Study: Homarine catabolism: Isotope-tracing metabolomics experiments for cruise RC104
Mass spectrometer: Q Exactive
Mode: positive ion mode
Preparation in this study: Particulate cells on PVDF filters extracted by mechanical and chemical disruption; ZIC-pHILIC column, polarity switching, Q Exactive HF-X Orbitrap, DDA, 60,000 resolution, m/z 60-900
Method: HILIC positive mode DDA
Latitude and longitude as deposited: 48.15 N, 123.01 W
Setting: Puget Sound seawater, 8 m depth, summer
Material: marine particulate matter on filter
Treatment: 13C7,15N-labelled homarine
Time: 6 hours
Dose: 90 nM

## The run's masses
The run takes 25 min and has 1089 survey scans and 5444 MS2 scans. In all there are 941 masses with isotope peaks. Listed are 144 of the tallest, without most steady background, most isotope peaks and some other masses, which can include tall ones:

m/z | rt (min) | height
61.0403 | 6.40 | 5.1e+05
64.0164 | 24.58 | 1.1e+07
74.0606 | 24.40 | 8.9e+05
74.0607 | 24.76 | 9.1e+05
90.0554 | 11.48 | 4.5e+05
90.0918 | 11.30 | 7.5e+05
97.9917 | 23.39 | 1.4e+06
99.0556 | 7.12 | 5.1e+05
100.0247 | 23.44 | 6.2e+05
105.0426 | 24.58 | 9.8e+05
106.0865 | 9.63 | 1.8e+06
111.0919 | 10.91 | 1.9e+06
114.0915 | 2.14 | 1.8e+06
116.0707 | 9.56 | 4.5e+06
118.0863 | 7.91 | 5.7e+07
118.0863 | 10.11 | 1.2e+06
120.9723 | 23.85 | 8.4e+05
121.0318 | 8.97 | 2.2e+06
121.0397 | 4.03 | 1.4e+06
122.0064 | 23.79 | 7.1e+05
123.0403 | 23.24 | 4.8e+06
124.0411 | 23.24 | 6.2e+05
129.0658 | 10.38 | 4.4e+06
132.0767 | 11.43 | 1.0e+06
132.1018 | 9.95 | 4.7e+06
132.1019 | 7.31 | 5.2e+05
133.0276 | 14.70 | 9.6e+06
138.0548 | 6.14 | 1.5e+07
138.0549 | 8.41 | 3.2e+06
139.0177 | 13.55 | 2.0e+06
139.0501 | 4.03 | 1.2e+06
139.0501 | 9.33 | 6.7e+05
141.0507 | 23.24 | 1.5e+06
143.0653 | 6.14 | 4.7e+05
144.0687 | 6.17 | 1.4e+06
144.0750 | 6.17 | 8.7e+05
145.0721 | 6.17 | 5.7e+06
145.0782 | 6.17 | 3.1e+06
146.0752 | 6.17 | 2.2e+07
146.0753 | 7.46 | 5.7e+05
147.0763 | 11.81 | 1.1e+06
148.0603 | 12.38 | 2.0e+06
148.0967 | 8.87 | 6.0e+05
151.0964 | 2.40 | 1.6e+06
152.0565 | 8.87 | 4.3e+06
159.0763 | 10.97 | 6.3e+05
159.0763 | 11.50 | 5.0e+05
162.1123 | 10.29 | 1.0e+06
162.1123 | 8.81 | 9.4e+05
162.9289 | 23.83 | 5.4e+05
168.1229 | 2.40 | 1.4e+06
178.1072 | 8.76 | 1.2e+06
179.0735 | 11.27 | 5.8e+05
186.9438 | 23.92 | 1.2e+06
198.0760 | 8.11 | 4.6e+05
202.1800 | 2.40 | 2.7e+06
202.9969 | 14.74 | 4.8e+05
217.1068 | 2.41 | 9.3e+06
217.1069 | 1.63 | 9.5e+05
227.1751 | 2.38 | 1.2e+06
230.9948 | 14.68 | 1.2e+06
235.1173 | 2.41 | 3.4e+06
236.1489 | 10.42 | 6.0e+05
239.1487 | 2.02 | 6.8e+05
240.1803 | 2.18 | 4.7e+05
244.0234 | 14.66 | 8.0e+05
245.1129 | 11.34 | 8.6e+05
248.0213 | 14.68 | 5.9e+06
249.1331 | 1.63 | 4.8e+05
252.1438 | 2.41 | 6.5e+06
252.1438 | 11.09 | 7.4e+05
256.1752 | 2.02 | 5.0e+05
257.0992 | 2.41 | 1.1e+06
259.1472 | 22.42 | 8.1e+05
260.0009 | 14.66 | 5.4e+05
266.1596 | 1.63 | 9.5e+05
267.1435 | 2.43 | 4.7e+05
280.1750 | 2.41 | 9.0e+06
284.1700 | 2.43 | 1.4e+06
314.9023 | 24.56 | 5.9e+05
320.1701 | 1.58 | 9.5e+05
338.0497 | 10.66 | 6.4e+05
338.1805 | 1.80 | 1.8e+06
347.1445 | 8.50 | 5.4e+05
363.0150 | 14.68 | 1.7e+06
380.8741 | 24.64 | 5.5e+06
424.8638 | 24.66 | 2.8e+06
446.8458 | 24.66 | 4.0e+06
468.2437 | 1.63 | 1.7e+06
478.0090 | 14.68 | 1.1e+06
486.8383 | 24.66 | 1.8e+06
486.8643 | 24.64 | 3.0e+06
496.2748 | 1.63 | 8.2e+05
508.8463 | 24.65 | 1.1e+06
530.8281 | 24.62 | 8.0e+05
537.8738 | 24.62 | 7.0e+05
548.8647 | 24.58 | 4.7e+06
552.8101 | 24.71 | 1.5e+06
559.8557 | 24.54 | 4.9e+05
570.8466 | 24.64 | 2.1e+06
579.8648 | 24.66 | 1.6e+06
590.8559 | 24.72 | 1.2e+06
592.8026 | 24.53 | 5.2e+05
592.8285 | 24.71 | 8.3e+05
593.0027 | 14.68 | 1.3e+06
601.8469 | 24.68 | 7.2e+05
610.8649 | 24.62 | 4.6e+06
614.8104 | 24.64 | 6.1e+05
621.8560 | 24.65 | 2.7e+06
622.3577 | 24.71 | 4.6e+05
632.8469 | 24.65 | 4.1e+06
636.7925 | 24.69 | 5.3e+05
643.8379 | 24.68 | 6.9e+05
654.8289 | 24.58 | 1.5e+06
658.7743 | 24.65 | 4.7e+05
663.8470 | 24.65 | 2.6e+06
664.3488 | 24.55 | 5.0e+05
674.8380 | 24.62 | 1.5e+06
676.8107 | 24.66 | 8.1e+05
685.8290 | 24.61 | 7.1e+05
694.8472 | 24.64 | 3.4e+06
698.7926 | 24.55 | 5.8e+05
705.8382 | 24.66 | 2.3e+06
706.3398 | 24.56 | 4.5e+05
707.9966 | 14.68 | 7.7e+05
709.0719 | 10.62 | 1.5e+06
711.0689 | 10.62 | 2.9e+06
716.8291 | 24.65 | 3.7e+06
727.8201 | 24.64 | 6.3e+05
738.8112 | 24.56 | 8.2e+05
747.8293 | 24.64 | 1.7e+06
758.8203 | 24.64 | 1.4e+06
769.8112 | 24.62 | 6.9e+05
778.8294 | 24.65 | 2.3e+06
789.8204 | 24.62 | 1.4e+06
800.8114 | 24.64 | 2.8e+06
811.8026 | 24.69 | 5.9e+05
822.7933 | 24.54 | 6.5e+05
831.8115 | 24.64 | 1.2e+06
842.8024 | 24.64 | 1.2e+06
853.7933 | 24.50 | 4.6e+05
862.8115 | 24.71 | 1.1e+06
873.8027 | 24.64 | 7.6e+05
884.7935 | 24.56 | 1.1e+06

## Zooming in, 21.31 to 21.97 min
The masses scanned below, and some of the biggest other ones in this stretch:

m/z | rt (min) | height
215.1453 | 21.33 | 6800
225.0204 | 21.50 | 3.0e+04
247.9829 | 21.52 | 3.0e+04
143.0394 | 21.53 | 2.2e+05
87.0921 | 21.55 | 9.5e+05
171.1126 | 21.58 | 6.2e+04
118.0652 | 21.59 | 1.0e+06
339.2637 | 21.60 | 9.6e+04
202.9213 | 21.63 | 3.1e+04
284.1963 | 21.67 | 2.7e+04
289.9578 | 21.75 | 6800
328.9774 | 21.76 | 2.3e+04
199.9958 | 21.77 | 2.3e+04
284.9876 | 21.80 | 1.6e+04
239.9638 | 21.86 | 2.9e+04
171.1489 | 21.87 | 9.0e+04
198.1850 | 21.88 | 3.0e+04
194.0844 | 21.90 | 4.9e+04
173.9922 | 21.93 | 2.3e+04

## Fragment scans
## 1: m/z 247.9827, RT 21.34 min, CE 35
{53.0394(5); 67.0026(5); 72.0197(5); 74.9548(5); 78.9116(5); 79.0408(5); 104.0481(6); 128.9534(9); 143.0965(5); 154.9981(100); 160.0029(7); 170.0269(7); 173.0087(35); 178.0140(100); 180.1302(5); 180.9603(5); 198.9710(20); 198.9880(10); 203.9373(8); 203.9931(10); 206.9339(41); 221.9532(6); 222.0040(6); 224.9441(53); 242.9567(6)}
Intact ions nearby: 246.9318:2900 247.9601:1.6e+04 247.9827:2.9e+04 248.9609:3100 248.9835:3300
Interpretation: Mass differences fit CO2 to 203.9931. Fragments with one fitting formula: 173.0087 C6H5O6+.

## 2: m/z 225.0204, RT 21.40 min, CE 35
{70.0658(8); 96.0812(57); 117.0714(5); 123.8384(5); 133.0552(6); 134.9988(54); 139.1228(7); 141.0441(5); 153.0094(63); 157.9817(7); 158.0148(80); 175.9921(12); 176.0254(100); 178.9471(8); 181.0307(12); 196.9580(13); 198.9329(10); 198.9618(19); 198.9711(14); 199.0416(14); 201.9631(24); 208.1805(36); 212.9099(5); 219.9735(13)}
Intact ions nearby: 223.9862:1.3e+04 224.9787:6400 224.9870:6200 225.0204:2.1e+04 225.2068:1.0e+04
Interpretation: No annotation. The spectrum may be mixed.

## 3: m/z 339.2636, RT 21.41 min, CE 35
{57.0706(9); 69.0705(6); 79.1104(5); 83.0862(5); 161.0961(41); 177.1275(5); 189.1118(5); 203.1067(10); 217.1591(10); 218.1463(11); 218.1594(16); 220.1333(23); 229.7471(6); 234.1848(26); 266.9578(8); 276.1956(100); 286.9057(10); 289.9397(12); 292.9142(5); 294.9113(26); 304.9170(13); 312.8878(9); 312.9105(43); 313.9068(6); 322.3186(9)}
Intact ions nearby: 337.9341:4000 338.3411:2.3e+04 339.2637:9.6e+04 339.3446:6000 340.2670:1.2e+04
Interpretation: Fragments with one fitting formula: 83.0862 C6H11+, 69.0705 C5H9+.

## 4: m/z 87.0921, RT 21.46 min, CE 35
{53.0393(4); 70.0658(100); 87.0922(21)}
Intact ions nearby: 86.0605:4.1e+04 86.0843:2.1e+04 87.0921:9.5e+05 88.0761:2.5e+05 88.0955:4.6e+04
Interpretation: Ion C4H11N2+, likely [M+H]+ of C4H10N2; structure open.
Ranked candidates for C4H10N2 [M+H]+: 2-methylprop-1-ene-1,1-diamine, CC(C)=C(N)N (11%) | 1-imino-2-methylpropan-2-amine, CC(C)(N)C=N (4%) | but-3-ene-1,1-diamine, C=CCC(N)N (4%) | 2-(methylideneamino)propan-2-amine, C=NC(C)(C)N (4%) | pyrrolidin-3-amine, NC1CCNC1 (3%) | other (74%)
Annotated peaks: 87.0922: C4H11N2+ (precursor) | 70.0658: C4H8N+ (NH3 lost)

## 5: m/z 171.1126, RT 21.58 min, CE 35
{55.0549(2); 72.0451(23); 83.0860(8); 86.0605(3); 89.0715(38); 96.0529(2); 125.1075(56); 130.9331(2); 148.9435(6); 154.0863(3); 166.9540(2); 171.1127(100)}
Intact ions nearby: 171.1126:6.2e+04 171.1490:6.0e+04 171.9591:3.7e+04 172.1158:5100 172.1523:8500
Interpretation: Ion C8H15N2O2+, likely [M+H]+ of C8H14N2O2; structure open. Likely class: Carboxylic acids and derivatives. The spectrum may be mixed.
Annotated peaks: 171.1127: C8H15N2O2+ (precursor) | 154.0863: C8H12NO2+ (NH3 lost) | 125.1075: C7H13N2+ (CH2O2 lost) | 89.0715: C3H9N2O+ (C5H6O lost) | 86.0605: C4H8NO+ (C4H7NO lost) | 83.0860: C6H11+ (C2H4N2O2 lost) | 72.0451: C3H6NO+ (C5H9NO lost)

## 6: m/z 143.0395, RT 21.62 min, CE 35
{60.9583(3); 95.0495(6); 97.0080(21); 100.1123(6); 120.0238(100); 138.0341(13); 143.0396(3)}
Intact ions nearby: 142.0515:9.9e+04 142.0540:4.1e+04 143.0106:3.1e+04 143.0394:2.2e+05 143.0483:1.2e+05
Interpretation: Fragments with one fitting formula: 95.0495 C6H7O+.

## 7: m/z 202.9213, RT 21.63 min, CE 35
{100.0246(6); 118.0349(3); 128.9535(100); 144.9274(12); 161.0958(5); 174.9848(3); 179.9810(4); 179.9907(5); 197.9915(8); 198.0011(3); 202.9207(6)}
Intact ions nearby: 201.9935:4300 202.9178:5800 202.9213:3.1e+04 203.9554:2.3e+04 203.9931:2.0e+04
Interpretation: Reads as inorganic or metal-containing ion.

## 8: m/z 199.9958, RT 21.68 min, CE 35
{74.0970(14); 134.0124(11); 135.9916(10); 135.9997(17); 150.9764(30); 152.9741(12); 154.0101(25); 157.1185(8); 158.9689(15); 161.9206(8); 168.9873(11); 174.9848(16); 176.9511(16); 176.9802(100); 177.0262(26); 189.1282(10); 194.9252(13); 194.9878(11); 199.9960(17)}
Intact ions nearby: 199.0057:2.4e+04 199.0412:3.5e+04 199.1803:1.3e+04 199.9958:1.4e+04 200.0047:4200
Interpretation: Reads as inorganic or metal-containing ion. The spectrum may be mixed.

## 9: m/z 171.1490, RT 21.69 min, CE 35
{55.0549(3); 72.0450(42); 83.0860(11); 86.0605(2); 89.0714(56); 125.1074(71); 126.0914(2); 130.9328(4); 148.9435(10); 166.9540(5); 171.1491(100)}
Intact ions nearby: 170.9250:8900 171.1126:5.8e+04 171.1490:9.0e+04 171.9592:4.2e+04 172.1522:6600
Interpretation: Ion C9H19N2O+, likely [M+H]+ of C9H18N2O; structure open.
Annotated peaks: 171.1491: C9H19N2O+ (precursor) | 125.1074: C7H13N2+ (C2H6O lost) | 89.0714: C3H9N2O+ (C6H10 lost) | 83.0860: C6H11+ (C3H8N2O lost) | 72.0450: C3H6NO+ (C6H13N lost)

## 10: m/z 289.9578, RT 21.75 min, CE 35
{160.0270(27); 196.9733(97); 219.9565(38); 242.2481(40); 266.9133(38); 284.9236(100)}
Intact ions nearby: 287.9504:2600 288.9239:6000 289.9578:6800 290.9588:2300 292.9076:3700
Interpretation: Reads as inorganic or metal-containing ion.

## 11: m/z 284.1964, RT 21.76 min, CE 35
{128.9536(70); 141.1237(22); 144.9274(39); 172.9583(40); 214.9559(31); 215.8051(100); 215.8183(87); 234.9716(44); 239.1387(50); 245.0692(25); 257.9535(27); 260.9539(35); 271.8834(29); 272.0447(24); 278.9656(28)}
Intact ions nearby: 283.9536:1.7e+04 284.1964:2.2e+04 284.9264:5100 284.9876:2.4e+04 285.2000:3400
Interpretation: Reads as inorganic or metal-containing ion. A better scan would help confirm this.

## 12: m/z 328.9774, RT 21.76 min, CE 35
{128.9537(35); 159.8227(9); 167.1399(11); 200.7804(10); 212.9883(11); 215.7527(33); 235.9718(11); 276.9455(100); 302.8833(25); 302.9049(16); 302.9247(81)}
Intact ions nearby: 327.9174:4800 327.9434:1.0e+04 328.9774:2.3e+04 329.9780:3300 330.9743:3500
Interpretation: Reads as inorganic or metal-containing ion.

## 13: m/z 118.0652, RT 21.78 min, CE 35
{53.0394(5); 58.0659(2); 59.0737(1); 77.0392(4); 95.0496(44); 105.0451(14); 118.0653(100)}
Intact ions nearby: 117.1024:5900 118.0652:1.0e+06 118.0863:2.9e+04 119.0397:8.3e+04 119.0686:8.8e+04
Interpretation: Tentative composition C8H8N+.

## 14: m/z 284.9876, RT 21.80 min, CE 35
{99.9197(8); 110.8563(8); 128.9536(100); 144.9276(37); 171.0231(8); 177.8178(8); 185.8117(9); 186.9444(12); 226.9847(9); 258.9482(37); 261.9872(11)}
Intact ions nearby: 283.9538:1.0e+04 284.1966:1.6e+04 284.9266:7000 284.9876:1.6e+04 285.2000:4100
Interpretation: Reads as inorganic or metal-containing ion.

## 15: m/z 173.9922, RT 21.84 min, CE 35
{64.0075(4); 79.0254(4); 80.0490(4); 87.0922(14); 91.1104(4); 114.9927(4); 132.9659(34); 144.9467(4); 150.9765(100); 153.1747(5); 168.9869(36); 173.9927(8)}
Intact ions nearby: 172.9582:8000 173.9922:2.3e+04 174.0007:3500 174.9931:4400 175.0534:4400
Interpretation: Reads as inorganic or metal-containing ion.

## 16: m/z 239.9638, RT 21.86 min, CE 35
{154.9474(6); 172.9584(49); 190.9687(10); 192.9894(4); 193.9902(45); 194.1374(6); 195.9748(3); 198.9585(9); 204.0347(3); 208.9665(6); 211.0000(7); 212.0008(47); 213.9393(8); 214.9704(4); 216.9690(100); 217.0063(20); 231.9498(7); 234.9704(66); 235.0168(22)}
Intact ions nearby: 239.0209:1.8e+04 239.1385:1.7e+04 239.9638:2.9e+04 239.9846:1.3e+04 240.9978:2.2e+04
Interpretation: Reads as inorganic or metal-containing ion.

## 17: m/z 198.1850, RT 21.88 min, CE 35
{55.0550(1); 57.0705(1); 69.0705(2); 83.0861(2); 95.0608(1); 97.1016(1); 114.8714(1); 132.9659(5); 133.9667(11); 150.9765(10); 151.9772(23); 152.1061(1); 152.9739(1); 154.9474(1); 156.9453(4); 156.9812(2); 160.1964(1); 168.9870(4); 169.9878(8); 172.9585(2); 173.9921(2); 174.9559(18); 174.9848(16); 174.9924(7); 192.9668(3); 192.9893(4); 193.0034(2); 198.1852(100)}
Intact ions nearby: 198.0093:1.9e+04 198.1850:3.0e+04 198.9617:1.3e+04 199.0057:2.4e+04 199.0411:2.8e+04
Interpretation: Reads as inorganic or metal-containing ion. The spectrum may be mixed.

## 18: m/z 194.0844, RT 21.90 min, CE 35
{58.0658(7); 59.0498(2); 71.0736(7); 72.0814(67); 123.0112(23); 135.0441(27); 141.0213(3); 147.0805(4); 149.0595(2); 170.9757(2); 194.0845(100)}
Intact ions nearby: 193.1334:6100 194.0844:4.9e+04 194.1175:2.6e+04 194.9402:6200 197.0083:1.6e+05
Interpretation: Tentative composition C7H16NO3S+.
Annotated peaks: 194.0845: C7H16NO3S+ (precursor) | 123.0112: C3H7O3S+ (C4H9N lost) | 72.0814: C4H10N+ (C3H6O3S lost) | 58.0658: C3H8N+ (C4H8O3S lost)

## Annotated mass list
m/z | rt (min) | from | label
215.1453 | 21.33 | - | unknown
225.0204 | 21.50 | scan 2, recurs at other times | unknown (perhaps background, or a peak's tail)
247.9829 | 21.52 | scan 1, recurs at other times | unknown (perhaps background, or a peak's tail)
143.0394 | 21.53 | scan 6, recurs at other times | unknown (perhaps background, or a peak's tail)
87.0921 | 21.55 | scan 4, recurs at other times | probably C4H10N2 [M+H]+ (perhaps background, or a peak's tail)
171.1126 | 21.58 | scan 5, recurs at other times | probably C8H14N2O2 [M+H]+ (the spectrum may be mixed) (perhaps background, or a peak's tail)
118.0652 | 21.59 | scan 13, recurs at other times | tentatively C8H8N+ (perhaps background, or a peak's tail)
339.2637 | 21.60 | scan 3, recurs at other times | unknown (perhaps background, or a peak's tail)
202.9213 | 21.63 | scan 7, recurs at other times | probably an inorganic or metal-containing ion (perhaps background, or a peak's tail)
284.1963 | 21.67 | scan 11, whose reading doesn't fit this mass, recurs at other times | unknown (perhaps background, or a peak's tail)
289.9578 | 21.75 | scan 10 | probably an inorganic or metal-containing ion
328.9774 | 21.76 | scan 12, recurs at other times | probably an inorganic or metal-containing ion (perhaps background, or a peak's tail)
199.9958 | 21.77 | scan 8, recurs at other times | probably an inorganic or metal-containing ion (perhaps background, or a peak's tail)
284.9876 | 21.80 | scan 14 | probably an inorganic or metal-containing ion
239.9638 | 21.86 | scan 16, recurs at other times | probably an inorganic or metal-containing ion (perhaps background, or a peak's tail)
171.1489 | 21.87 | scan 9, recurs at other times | probably C9H18N2O [M+H]+ (perhaps background, or a peak's tail)
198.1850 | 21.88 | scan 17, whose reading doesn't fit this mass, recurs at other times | unknown (perhaps background, or a peak's tail)
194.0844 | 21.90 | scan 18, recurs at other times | tentatively C7H16NO3S+ (perhaps background, or a peak's tail)
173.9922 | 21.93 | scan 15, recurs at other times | probably an inorganic or metal-containing ion (perhaps background, or a peak's tail)